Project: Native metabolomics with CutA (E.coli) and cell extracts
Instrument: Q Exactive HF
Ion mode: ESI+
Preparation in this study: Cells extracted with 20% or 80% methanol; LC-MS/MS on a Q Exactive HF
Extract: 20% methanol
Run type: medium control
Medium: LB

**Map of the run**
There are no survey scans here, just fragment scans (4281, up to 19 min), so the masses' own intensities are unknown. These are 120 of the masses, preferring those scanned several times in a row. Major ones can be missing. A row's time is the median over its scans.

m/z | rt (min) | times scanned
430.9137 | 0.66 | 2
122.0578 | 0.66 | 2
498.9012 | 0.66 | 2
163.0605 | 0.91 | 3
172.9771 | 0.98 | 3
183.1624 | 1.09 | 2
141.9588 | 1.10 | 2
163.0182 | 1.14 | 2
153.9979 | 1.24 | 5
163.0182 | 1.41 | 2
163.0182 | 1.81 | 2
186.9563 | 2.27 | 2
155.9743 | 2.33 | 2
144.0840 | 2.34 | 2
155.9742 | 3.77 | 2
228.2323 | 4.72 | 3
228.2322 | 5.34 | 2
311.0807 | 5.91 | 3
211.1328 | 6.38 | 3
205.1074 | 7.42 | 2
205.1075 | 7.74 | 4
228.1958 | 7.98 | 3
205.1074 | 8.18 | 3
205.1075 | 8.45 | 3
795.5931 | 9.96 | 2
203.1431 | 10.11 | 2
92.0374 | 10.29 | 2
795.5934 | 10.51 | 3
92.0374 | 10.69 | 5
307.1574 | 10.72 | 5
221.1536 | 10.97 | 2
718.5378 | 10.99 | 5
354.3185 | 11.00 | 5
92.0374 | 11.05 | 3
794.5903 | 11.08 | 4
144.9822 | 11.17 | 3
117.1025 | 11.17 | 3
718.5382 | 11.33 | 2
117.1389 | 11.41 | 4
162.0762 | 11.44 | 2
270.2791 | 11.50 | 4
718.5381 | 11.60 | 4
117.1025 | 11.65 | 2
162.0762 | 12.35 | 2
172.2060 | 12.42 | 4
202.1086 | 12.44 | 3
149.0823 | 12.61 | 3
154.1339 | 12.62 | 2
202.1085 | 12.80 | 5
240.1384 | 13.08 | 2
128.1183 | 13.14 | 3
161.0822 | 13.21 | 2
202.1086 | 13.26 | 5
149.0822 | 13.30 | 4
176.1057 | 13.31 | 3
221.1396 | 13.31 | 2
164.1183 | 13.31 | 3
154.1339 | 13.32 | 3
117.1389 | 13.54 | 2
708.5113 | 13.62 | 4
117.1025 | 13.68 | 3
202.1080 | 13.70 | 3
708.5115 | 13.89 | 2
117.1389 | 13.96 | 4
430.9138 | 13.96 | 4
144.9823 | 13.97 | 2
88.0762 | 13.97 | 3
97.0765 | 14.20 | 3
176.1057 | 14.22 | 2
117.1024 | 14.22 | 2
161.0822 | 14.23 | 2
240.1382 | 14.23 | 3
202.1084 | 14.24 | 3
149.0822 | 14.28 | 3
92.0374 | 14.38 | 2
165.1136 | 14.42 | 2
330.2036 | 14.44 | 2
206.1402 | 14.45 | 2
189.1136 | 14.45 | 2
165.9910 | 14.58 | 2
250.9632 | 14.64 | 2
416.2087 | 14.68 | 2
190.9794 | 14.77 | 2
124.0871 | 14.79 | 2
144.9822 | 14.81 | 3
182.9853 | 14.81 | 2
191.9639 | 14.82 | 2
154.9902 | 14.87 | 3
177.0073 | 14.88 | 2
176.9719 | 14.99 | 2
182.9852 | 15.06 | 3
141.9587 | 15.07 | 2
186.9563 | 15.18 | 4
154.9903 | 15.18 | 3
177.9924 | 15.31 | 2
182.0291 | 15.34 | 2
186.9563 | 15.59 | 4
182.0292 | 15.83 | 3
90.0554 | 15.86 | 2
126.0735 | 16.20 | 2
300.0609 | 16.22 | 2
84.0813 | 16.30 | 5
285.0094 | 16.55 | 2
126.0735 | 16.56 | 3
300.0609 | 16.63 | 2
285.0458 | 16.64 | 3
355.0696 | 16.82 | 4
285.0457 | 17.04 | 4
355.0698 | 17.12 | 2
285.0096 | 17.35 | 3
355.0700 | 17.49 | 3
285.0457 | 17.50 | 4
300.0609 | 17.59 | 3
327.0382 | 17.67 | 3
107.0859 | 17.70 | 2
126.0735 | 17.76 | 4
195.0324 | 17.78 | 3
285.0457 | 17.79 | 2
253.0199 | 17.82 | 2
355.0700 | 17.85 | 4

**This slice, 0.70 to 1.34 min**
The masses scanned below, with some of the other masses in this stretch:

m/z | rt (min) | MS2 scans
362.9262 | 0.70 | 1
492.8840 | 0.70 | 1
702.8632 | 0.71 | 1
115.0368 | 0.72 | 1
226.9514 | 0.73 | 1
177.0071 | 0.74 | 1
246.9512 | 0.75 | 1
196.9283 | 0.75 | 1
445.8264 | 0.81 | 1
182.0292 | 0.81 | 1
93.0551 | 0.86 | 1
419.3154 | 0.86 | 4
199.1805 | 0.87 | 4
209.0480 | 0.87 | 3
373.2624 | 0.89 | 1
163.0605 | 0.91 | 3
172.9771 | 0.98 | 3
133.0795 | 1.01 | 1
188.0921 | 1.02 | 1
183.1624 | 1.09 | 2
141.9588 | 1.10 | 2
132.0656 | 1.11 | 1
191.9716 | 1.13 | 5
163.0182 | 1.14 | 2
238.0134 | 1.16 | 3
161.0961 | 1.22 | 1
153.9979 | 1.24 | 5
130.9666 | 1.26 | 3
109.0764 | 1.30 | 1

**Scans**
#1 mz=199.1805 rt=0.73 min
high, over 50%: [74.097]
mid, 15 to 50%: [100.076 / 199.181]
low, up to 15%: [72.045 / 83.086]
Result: C11H23N2O+; most likely C11H22N2O as [M+H]+. No structure assigned. Confidence 0.96. Class: Organic carbonic acids and derivatives.
Structure candidates for C11H22N2O [M+H]+, most likely first:
  3-cyclohexyl-1,1-diethylurea, CCN(CC)C(=O)NC1CCCCC1, p=20%
  something else, p=80%
Peaks:
  72.045 C3H6NO+ loss of C8H17N
  74.097 C4H12N+ loss of C7H11NO
  83.086 C6H11+ loss of C5H12N2O
  100.076 C5H10NO+ loss of C6H13N
  199.181 precursor

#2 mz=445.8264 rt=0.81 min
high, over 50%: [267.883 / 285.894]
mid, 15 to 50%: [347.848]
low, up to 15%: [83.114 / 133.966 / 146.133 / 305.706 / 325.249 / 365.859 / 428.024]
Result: Reads as inorganic or metal-containing ion. Confidence 0.80.

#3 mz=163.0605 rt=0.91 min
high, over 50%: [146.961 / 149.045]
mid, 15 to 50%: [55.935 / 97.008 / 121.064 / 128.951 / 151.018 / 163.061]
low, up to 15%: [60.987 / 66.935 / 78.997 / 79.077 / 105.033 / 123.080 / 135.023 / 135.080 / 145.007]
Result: Reads as siloxane background ion. Confidence 0.95.

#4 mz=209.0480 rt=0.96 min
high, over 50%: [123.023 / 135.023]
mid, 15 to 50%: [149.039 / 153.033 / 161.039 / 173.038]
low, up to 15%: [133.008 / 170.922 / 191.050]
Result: Reads as calcium adduct ion (CaC9H13O3+). Confidence 0.57.

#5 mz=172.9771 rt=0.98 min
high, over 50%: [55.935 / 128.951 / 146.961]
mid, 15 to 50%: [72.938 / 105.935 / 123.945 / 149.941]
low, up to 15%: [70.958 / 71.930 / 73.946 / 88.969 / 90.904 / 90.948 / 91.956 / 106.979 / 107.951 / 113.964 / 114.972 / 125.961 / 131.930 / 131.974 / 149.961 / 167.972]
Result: Reads as inorganic or metal-containing ion. Confidence 0.80.

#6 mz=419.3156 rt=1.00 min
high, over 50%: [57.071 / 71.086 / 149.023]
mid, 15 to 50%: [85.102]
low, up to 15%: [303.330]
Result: By mass alone: 149.023 C8H5O3+, 85.102 C6H13+, 71.086 C5H11+. No confident formula. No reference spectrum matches.

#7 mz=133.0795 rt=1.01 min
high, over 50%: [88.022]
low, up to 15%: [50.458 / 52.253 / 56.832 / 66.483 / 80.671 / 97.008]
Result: C5H13N2S+; most likely C5H12N2S as [M+H]+. No structure assigned. Confidence 0.88.
Structure candidates for C5H12N2S [M+H]+, most likely first:
  Tetramethylthiourea, CN(C)C(=S)N(C)C, p=7%
  N,N'-Diethylthiourea, CCNC(=S)NCC, p=6%
  something else, p=87%
Peaks:
  88.022 C3H6NS+ loss of C2H7N

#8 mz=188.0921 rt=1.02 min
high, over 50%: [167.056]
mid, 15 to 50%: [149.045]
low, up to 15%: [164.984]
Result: Reads as siloxane background ion. Confidence 0.95.

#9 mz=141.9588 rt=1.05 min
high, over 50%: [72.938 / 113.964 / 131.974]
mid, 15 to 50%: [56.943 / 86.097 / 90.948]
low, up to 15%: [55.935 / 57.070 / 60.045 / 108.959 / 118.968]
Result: Reads as inorganic or metal-containing ion. Confidence 0.80.

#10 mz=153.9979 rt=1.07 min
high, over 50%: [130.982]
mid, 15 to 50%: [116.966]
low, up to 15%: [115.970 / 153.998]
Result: Reads as inorganic or metal-containing ion. Confidence 0.80.

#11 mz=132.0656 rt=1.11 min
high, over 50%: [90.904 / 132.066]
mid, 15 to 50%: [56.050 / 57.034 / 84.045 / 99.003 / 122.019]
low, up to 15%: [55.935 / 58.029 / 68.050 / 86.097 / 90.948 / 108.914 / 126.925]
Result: Composition C5H10NO3+; not identified further. Some main peaks are unassigned, so the spectrum may be mixed.

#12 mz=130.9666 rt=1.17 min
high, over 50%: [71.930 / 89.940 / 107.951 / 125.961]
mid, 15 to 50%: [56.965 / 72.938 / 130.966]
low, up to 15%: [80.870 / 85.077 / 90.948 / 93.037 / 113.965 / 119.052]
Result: Reads as inorganic or metal-containing ion. Confidence 0.80.

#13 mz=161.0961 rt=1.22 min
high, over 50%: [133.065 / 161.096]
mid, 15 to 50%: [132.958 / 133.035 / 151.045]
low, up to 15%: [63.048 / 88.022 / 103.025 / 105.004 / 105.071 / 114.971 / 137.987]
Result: Composition C11H13O+; not identified further.

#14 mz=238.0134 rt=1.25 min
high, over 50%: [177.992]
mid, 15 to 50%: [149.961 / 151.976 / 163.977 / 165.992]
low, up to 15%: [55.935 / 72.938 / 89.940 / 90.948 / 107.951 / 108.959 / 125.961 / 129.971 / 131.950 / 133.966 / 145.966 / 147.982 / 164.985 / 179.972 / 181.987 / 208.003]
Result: Reads as inorganic or metal-containing ion. Confidence 0.80.

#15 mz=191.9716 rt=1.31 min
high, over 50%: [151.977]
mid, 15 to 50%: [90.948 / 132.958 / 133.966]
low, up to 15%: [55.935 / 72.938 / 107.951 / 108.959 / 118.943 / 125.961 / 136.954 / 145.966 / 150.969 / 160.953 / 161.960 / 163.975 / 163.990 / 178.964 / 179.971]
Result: Reads as inorganic or metal-containing ion. Confidence 0.80.

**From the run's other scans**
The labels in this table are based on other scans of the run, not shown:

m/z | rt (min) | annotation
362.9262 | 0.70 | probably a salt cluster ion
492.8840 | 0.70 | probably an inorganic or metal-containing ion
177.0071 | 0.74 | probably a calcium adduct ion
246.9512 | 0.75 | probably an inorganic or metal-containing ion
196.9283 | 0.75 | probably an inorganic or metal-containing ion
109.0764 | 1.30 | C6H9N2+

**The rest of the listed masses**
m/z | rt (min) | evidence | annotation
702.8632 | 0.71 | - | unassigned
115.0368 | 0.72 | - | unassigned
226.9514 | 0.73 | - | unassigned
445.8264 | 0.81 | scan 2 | probably an inorganic or metal-containing ion
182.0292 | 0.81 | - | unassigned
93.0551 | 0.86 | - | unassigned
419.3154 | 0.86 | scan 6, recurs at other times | unassigned (perhaps background, or a peak's tail)
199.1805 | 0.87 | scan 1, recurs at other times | probably C11H22N2O [M+H]+ (perhaps background, or a peak's tail)
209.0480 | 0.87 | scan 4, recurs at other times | probably a calcium adduct ion (perhaps background, or a peak's tail)
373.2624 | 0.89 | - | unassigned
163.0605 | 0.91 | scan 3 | probably a siloxane background ion
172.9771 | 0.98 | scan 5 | probably an inorganic or metal-containing ion
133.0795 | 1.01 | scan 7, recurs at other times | probably C5H12N2S [M+H]+ (perhaps background, or a peak's tail)
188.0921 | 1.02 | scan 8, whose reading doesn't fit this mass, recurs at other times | unassigned (perhaps background, or a peak's tail)
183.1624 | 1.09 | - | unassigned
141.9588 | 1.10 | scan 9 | probably an inorganic or metal-containing ion
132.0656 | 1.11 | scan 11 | probably C5H10NO3+ (the spectrum may be mixed)
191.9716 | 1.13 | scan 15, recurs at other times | probably an inorganic or metal-containing ion (perhaps background, or a peak's tail)
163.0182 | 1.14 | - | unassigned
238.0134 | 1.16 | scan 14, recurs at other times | probably an inorganic or metal-containing ion (perhaps background, or a peak's tail)
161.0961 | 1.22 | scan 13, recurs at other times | probably C11H13O+ (perhaps background, or a peak's tail)
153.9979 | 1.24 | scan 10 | probably an inorganic or metal-containing ion
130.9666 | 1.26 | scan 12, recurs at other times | probably an inorganic or metal-containing ion (perhaps background, or a peak's tail)